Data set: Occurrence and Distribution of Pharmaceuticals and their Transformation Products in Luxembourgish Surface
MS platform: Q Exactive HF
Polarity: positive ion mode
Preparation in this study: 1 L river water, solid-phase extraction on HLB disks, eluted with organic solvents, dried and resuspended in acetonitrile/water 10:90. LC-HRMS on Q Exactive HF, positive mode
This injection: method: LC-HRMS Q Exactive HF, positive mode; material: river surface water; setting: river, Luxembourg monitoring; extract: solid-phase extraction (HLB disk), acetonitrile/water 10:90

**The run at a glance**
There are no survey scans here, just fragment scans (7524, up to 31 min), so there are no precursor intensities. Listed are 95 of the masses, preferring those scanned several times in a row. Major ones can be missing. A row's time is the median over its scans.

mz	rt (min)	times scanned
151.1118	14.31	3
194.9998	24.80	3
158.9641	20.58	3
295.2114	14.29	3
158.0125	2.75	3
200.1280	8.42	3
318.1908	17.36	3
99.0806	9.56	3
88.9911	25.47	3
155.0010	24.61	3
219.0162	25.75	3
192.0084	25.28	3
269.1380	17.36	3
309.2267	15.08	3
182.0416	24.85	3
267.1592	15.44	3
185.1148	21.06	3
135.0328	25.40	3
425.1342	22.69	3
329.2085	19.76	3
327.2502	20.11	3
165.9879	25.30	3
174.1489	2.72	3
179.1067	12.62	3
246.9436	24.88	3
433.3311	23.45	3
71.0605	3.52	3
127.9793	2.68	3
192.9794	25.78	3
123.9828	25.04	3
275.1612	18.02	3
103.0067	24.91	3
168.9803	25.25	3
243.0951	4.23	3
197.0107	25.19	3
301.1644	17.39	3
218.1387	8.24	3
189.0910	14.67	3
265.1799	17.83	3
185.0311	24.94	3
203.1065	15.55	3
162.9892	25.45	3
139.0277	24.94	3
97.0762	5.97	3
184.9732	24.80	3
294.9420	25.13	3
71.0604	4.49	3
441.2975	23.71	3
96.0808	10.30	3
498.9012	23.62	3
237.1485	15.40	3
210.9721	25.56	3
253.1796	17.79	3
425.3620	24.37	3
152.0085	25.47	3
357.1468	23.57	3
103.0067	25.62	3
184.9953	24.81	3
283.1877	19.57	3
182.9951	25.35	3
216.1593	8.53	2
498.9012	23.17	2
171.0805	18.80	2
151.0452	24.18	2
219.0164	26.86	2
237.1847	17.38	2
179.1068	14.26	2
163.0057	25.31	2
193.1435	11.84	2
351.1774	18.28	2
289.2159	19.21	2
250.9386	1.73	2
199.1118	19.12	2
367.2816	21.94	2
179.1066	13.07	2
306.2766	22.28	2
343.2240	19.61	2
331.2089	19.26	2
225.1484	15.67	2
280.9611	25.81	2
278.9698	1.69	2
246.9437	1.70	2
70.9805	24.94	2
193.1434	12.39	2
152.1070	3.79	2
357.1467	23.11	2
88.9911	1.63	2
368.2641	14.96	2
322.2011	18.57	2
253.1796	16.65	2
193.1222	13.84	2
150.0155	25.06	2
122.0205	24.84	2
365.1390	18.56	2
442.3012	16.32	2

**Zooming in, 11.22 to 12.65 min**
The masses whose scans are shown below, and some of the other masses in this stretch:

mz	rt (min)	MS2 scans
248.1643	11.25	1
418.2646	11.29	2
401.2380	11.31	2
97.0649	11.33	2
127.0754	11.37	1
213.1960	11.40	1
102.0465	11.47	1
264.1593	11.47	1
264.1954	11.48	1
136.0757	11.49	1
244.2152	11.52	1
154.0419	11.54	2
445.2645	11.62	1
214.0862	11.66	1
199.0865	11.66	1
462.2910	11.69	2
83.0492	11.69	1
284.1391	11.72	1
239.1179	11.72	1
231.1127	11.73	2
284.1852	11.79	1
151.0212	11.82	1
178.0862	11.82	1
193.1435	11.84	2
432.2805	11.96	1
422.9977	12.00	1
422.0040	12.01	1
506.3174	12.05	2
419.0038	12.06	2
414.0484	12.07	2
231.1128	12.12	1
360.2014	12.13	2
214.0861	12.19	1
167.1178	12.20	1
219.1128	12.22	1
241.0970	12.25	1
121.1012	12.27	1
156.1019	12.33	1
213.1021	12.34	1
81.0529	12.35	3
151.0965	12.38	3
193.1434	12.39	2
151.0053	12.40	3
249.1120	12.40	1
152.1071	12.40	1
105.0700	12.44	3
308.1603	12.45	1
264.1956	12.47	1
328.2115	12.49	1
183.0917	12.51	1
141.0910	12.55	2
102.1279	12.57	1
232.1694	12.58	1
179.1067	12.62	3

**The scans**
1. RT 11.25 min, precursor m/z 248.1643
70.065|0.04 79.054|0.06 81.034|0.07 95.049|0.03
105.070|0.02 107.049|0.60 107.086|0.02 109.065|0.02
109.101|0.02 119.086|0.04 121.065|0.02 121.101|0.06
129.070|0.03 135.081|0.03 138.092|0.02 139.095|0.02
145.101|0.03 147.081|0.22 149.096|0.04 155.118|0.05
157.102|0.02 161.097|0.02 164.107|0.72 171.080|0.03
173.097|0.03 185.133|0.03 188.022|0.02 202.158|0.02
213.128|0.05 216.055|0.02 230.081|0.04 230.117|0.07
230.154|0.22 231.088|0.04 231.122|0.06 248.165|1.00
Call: Composition C15H22NO2+; not identified further. Confidence 0.99.
Peaks: 70.065 C4H8N+ | 79.054 C6H7+ | 81.034 C5H5O+ | 95.049 C6H7O+ | 107.049 C7H7O+ | 119.086 C9H11+ | 121.101 C9H13+ | 135.081 C9H11O+ | 145.101 C11H13+ | 147.081 C10H11O+ | 149.096 C10H13O+ (loss of C5H9NO) | 164.107 C10H14NO+ (loss of C5H8O) | 171.080 C12H11O+ | 173.097 C12H13O+ (loss of C3H9NO) | 213.128 C15H17O+ (loss of H2O + NH3) | 230.154 C15H20NO+ (loss of H2O) | 248.165 C15H22NO2+ precursor

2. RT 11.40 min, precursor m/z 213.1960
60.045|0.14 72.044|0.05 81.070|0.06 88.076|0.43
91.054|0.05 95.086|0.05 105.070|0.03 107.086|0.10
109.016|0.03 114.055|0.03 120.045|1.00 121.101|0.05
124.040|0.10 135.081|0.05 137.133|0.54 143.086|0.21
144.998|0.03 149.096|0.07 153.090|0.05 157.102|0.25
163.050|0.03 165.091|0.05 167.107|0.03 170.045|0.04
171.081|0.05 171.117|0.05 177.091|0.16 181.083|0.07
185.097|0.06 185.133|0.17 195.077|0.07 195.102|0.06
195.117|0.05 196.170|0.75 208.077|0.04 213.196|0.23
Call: Composition C12H25N2O+; not identified further. Confidence 0.96.
Peaks: 60.045 C2H6NO+ | 72.044 C3H6NO+ | 81.070 C6H9+ | 88.076 C4H10NO+ | 91.054 C7H7+ | 95.086 C7H11+ | 107.086 C8H11+ | 121.101 C9H13+ | 137.133 C10H17+ (loss of C2H8N2O) | 196.170 C12H22NO+ (loss of NH3) | 213.196 C12H25N2O+ precursor

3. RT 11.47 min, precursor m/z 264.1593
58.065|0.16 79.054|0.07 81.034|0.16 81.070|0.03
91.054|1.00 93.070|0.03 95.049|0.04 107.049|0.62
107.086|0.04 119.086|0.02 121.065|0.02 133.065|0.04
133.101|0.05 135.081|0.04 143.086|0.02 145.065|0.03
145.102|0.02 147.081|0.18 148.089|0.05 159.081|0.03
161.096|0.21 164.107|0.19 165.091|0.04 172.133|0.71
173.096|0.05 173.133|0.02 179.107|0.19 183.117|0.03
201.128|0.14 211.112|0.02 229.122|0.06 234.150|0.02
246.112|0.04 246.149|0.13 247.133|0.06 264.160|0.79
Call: Composition C15H22NO3+; not identified further. Confidence 1.00.
Peaks: 58.065 C3H8N+ | 79.054 C6H7+ | 81.034 C5H5O+ | 91.054 C7H7+ | 95.049 C6H7O+ | 107.049 C7H7O+ | 107.086 C8H11+ | 133.065 C9H9O+ | 133.101 C10H13+ | 147.081 C10H11O+ | 161.096 C11H13O+ | 164.107 C10H14NO+ | 165.091 C10H13O2+ (loss of C5H9NO) | 172.133 C9H18NO2+ (loss of C6H4O) | 173.096 C12H13O+ (loss of C3H9NO2) | 179.107 C11H15O2+ (loss of C4H7NO) | 201.128 C14H17O+ (loss of CH5NO2) | 229.122 C15H17O2+ (loss of H2O + NH3) | 246.149 C15H20NO2+ (loss of H2O) | 247.133 C15H19O3+ (loss of NH3) | 264.160 C15H22NO3+ precursor

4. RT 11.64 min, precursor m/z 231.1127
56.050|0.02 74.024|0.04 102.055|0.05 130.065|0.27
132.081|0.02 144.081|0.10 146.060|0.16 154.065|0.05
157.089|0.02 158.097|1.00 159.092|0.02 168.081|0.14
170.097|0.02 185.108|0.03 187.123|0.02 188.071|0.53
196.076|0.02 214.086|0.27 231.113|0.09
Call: [M+H]+, C13H14N2O2, c1ccc2c3c([nH]c2c1)C(C)NC(C(=O)O)C3, Tetrahydroharman-3-carboxylic acid [level 2] No standard was run, so an isomer is possible.
Peaks: 56.050 C3H6N+ | 74.024 C2H4NO2+ | 102.055 C4H8NO2+ | 130.065 C9H8N+ indolylmethyl (quinolinium) | 132.081 C9H10N+ (loss of C4H5NO2) | 144.081 C10H10N+ (loss of C3H5NO2) | 146.060 C9H8NO+ (loss of C4H7NO) | 154.065 C11H8N+ (loss of C2H7NO2) | 158.097 C11H12N+ (loss of C2H3NO2) | 159.092 C10H11N2+ tryptophan immonium | 168.081 C12H10N+ (loss of CH5NO2) | 170.097 C12H12N+ (loss of CH3NO2) | 185.108 C12H13N2+ (loss of CH2O2) | 187.123 C12H15N2+ (loss of CO2) | 188.071 C11H10NO2+ (loss of C2H5N) | 196.076 C13H10NO+ (loss of H2O + NH3) | 214.086 C13H12NO2+ (loss of NH3) | 231.113 C13H15N2O2+ precursor

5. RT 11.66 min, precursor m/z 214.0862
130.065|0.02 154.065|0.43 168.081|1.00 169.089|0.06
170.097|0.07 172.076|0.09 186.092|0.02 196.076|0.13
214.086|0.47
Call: Elutes with scan 4, and together they fit one molecule, C13H14N2O2, as [M+H]+ there and [M+H-NH3]+ here. The ion is then C13H12NO2+.
Peaks: 154.065 C11H8N+ (loss of C2H4O2) | 168.081 C12H10N+ (loss of CH2O2) | 170.097 C12H12N+ (loss of CO2) | 172.076 C11H10NO+ (loss of C2H2O) | 196.076 C13H10NO+ (loss of H2O) | 214.086 C13H12NO2+ precursor

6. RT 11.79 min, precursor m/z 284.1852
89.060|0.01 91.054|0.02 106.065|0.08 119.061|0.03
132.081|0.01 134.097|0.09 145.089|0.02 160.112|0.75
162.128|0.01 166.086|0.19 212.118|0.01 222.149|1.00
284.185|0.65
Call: Composition C15H26NO4+; not identified further. Confidence 0.93. Class: Benzene and substituted derivatives.
Peaks: 106.065 C7H8N+ | 134.097 C9H12N+ | 166.086 C9H12NO2+ | 222.149 C13H20NO2+ (loss of C2H6O2) | 284.185 C15H26NO4+ precursor

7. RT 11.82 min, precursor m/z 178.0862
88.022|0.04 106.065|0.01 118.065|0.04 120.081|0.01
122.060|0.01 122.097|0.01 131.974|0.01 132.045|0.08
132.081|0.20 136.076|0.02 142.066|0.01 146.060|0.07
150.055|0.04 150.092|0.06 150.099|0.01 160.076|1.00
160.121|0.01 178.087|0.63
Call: Ion C10H12NO2+, likely [M+H]+ of C10H11NO2; structure open. Confidence 0.89.
Peaks: 132.045 C8H6NO+ (loss of C2H6O) | 132.081 C9H10N+ (loss of CH2O2) | 146.060 C9H8NO+ (loss of CH4O) | 150.092 C9H12NO+ (loss of CO) | 160.076 C10H10NO+ (loss of H2O) | 178.087 C10H12NO2+ precursor
Structure candidates for C10H11NO2 [M+H]+, most likely first: 3-(2-hydroxyethyl)-1,3-dihydroindol-2-one, O=C1Nc2ccccc2C1CCO (0.09) | 3-hydroxy-1,3,4,5-tetrahydro-1-benzazepin-2-one, O=C1Nc2ccccc2CCC1O (0.08) | 3a-Hydroxyfuroindoline, OC12CCOC1Nc1ccccc12 (0.04) | CC1c2ccccc2NC(=O)C1O (in silico) (0.03) | none of these (0.76)

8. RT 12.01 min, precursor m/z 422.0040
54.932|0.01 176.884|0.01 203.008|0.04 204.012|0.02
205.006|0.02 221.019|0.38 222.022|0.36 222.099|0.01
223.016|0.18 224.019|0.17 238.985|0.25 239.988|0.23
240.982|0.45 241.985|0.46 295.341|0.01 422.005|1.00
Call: No confident formula. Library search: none.

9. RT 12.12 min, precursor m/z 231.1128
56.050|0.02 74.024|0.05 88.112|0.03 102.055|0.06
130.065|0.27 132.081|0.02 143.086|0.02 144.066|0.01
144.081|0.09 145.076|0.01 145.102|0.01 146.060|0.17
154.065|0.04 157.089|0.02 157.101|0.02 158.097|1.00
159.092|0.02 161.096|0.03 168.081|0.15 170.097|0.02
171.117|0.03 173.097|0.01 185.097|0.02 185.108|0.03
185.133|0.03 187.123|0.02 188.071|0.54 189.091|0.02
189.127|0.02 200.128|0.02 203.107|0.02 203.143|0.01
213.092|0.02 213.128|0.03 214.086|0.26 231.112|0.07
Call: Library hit: Tetrahydroharman-3-carboxylic acid; C13H14N2O2; [M+H]+; CC1NC(C(=O)O)Cc2c1[nH]c1ccccc21.
Peaks: 56.050 C3H6N+ | 74.024 C2H4NO2+ | 102.055 C4H8NO2+ | 130.065 C9H8N+ indolylmethyl (quinolinium) | 132.081 C9H10N+ (loss of C4H5NO2) | 144.081 C10H10N+ (loss of C3H5NO2) | 145.076 C9H9N2+ (loss of C4H6O2) | 146.060 C9H8NO+ (loss of C4H7NO) | 154.065 C11H8N+ (loss of C2H7NO2) | 158.097 C11H12N+ (loss of C2H3NO2) | 159.092 C10H11N2+ tryptophan immonium | 168.081 C12H10N+ (loss of CH5NO2) | 170.097 C12H12N+ (loss of CH3NO2) | 185.108 C12H13N2+ (loss of CH2O2) | 187.123 C12H15N2+ (loss of CO2) | 188.071 C11H10NO2+ (loss of C2H5N) | 214.086 C13H12NO2+ (loss of NH3) | 231.112 C13H15N2O2+ precursor

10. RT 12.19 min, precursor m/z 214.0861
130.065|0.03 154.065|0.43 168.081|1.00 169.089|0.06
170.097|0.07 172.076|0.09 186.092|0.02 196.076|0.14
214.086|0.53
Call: Comes out with scan 9, and together they fit one molecule, C13H14N2O2, as [M+H]+ there and [M+H-NH3]+ here. The ion is then C13H12NO2+.
Peaks: 154.065 C11H8N+ (loss of C2H4O2) | 168.081 C12H10N+ (loss of CH2O2) | 170.097 C12H12N+ (loss of CO2) | 172.076 C11H10NO+ (loss of C2H2O) | 196.076 C13H10NO+ (loss of H2O) | 214.086 C13H12NO2+ precursor

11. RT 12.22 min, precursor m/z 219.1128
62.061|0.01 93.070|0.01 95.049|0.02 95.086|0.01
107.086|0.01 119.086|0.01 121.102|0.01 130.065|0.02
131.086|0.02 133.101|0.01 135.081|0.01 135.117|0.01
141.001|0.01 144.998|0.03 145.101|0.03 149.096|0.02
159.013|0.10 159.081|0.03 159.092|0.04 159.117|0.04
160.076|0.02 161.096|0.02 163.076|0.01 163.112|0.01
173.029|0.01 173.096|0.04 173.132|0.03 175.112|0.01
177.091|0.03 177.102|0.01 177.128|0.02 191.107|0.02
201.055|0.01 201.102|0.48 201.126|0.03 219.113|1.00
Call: Ion C12H15N2O2+, likely [M+H]+ of C12H14N2O2; structure open. Confidence 0.85. Class: Benzimidazoles.
Peaks: 130.065 C9H8N+ (loss of C3H7NO2) | 145.101 C11H13+ (loss of CH2N2O2) | 149.096 C10H13O+ (loss of C2H2N2O) | 159.081 C11H11O+ (loss of CH4N2O) | 159.092 C10H11N2+ (loss of C2H4O2) | 161.096 C11H13O+ (loss of CH2N2O) | 177.091 C11H13O2+ (loss of CH2N2) | 201.102 C12H13N2O+ (loss of H2O) | 219.113 C12H15N2O2+ precursor
Structure candidates for C12H14N2O2 [M+H]+, most likely first: 3-(5,6-dimethyl-1H-benzimidazol-2-yl)propanoic acid, Cc1cc2nc(CCC(=O)O)[nH]c2cc1C (0.16) | 4-(1-methylbenzimidazol-2-yl)butanoic acid, Cn1c(CCCC(=O)O)nc2ccccc21 (0.03) | none of these (0.81)

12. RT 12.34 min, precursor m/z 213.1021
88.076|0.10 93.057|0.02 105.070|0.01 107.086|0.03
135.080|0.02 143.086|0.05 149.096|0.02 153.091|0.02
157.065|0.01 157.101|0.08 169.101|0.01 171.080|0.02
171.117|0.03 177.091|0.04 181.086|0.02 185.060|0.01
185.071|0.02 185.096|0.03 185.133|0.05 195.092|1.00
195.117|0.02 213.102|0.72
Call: Ion C13H13N2O+, likely [M+H]+ of C13H12N2O; structure open. Confidence 0.95.
Peaks: 143.086 C11H11+ (loss of C2H2N2O) | 157.101 C12H13+ (loss of CN2O) | 195.092 C13H11N2+ (loss of H2O) | 213.102 C13H13N2O+ precursor
Structure candidates for C13H12N2O [M+H]+, most likely first: Cordysinin C, CC(O)c1nccc2c1[nH]c1ccccc12 (0.28) | 1-(9H-pyrido[3,4-b]indol-3-yl)ethanol, CC(O)c1cc2c(cn1)[nH]c1ccccc12 (0.06) | 2-(9H-beta-Carbolin-1-yl)ethanol, OCCc1nccc2c1[nH]c1ccccc12 (0.05) | none of these (0.61)

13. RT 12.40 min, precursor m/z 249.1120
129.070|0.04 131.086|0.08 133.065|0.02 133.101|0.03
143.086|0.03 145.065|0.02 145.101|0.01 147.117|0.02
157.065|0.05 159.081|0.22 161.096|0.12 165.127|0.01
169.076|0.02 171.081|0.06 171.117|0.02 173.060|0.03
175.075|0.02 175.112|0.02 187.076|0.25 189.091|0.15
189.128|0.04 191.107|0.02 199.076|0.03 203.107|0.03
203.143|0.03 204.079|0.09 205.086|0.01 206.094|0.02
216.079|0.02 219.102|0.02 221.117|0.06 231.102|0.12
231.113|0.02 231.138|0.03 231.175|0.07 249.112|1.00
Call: Composition C14H17O4+; not identified further. Confidence 1.00.
Peaks: 129.070 C10H9+ | 131.086 C10H11+ | 133.065 C9H9O+ | 133.101 C10H13+ | 143.086 C11H11+ | 145.065 C10H9O+ | 145.101 C11H13+ | 147.117 C11H15+ | 157.065 C11H9O+ (loss of C3H8O3) | 159.081 C11H11O+ (loss of C3H6O3) | 161.096 C11H13O+ (loss of C3H4O3) | 165.127 C11H17O+ (loss of C3O3) | 171.081 C12H11O+ (loss of C2H6O3) | 171.117 C13H15+ (loss of CH2O4) | 173.060 C11H9O2+ (loss of C3H8O2) | 175.075 C11H11O2+ (loss of C3H6O2) | 175.112 C12H15O+ (loss of C2H2O3) | 187.076 C12H11O2+ (loss of C2H6O2) | 189.091 C12H13O2+ (loss of C2H4O2) | 191.107 C12H15O2+ (loss of C2H2O2) | 199.076 C13H11O2+ | 203.107 C13H15O2+ (loss of CH2O2) | 204.079 C12H12O3+• | 205.086 C12H13O3+ (loss of C2H4O) | 219.102 C13H15O3+ (loss of CH2O) | 221.117 C13H17O3+ (loss of CO) | 231.102 C14H15O3+ (loss of H2O) | 249.112 C14H17O4+ precursor

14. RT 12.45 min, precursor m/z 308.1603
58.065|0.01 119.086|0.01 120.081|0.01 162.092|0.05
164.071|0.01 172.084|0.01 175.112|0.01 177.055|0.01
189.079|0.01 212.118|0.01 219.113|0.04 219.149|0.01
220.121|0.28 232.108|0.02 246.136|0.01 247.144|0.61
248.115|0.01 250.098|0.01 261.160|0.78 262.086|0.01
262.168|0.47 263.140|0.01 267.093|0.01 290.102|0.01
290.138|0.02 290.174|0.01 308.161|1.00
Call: Formula candidates: C15H22N3O4+, score 0.65. Top candidate: [M+H]+ of C15H21N3O4. Under C15H22N3O4+: assigned product ions: 247.144 C14H19N2O2+, 219.113 C12H15N2O2+, 162.092 C10H12NO+. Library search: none.

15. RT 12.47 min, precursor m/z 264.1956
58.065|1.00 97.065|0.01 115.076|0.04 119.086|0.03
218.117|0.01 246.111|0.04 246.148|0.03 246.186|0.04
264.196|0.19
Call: Tentatively Tramadol, COc1cccc(C2(O)CCCCC2CN(C)C)c1 or a related isomer (C16H25NO2, [M+H]+). Confidence 0.66.
Peaks: 58.065 C3H8N+ | 115.076 C6H11O2+ | 264.196 C16H26NO2+ precursor
Structure candidates for C16H25NO2 [M+H]+, most likely first: Tramadol, COc1cccc(C2(O)CCCCC2CN(C)C)c1 (0.38) | CC1CCCC(CN(C)C)C1(O)c1cccc(O)c1 (0.12) | Desvenlafaxine, CN(C)CC(c1ccc(O)cc1)C1(O)CCCCC1 (0.10) | CC1CCC(CN(C)C)C(O)(c2cccc(O)c2)C1 (0.03) | none of these (0.37)

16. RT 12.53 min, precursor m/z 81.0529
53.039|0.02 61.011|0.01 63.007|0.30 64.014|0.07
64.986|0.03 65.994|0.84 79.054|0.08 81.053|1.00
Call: Tentative composition C5H6N+. What was isolated is the M+1 isotope of that ion.

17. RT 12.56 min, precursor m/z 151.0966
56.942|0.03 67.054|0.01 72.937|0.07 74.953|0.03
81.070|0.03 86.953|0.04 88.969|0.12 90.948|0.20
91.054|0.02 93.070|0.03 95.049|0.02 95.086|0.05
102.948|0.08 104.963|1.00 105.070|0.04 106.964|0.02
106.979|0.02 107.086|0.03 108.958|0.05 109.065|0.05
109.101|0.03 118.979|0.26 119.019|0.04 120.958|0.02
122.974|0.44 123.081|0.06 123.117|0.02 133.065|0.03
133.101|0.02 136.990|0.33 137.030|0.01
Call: Ion C6H15O4+, likely [M+H]+ of C6H14O4; structure open. Much of the strong signal is not assigned to this ion.

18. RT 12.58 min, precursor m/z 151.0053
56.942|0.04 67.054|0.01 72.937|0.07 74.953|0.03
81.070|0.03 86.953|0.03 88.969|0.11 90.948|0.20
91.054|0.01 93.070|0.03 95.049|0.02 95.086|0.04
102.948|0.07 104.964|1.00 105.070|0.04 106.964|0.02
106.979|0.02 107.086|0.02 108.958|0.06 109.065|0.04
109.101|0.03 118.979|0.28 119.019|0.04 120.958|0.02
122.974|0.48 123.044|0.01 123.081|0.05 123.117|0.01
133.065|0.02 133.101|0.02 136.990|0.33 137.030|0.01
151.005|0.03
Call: Reads as inorganic or metal-containing ion. Confidence 0.80.

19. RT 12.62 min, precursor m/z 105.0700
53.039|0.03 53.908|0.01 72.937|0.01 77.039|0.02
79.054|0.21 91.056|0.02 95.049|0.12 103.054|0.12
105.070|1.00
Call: Composition C8H9+; not identified further.

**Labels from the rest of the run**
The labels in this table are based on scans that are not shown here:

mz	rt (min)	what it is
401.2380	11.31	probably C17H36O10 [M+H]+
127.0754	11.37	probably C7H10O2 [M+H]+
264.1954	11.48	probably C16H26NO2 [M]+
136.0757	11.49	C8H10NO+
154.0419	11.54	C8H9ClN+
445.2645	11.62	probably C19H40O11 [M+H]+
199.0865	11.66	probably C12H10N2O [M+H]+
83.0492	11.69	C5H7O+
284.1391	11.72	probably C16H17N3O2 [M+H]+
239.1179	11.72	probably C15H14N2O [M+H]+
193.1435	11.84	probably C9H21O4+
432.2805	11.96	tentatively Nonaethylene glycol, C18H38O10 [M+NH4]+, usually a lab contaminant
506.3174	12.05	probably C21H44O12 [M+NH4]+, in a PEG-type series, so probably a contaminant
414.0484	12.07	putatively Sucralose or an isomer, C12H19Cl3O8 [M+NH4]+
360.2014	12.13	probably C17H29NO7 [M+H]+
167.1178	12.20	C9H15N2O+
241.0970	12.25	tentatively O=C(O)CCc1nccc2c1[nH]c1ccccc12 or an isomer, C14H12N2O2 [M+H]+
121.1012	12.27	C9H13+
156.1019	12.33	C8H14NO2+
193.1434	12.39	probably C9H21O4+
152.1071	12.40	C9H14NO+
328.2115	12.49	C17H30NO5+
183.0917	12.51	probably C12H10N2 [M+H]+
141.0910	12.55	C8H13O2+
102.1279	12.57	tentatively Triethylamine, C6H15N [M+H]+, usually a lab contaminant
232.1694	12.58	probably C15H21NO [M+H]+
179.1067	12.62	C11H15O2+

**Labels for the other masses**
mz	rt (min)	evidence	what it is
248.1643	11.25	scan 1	C15H22NO2+
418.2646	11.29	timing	probably [M+NH4]+ of the molecule that gives 401.2380 (C17H36O10)
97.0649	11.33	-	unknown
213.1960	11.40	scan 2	C12H25N2O+
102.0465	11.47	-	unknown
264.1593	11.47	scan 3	C15H22NO3+
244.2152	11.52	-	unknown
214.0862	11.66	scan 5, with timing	probably [M+H-NH3]+ of the molecule that gives 231.1127 (putatively Tetrahydroharman-3-carboxylic acid)
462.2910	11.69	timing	probably [M+NH4]+ of the molecule that gives 445.2645 (C19H40O11)
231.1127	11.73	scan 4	putatively Tetrahydroharman-3-carboxylic acid, C13H14N2O2 [M+H]+
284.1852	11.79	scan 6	C15H26NO4+
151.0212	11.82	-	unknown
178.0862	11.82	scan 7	probably C10H11NO2 [M+H]+
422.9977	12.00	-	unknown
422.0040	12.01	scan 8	unknown
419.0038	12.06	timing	probably [M+Na]+ of the molecule that gives 414.0484 (putatively Sucralose or an isomer)
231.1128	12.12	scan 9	putatively Tetrahydroharman-3-carboxylic acid, C13H14N2O2 [M+H]+
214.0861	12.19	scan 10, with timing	probably [M+H-NH3]+ of the molecule that gives 231.1128 (putatively Tetrahydroharman-3-carboxylic acid)
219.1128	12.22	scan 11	probably C12H14N2O2 [M+H]+
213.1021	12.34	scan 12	probably C13H12N2O [M+H]+
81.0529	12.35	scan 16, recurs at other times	perhaps an isotope peak of C5H6N+ (perhaps background, or a peak's tail)
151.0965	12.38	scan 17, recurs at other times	probably C6H14O4 [M+H]+ (the spectrum may be mixed) (perhaps background, or a peak's tail)
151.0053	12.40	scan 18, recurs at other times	probably an inorganic or metal-containing ion (perhaps background, or a peak's tail)
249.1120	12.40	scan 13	C14H17O4+
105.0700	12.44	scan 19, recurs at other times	probably C8H9+ (perhaps background, or a peak's tail)
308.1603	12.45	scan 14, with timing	probably [M+2Na-H]+ of the molecule that gives 264.1956 (tentatively Tramadol or an isomer)
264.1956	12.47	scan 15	tentatively Tramadol or an isomer, C16H25NO2 [M+H]+

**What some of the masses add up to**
- At 11.31 min, 2 masses probably come from one molecule, C17H36O10: 401.2380 [M+H]+ and 418.2646 [M+NH4]+.
- At 11.62 min, 2 masses probably come from one molecule, C19H40O11: 445.2645 [M+H]+ and 462.2910 [M+NH4]+.
- At 11.73 min, 2 masses probably come from one molecule, putatively Tetrahydroharman-3-carboxylic acid (C13H14N2O2): 231.1127 [M+H]+ and 214.0862 [M+H-NH3]+.
- At 12.07 min, 2 masses probably come from one molecule, putatively Sucralose or an isomer (C12H19Cl3O8): 414.0484 [M+NH4]+ and 419.0038 [M+Na]+.
- At 12.12 min, 2 masses probably come from one molecule, putatively Tetrahydroharman-3-carboxylic acid (C13H14N2O2): 231.1128 [M+H]+ and 214.0861 [M+H-NH3]+.
- At 12.47 min, 2 masses probably come from one molecule, tentatively Tramadol or an isomer (C16H25NO2): 264.1956 [M+H]+ and 308.1603 [M+2Na-H]+.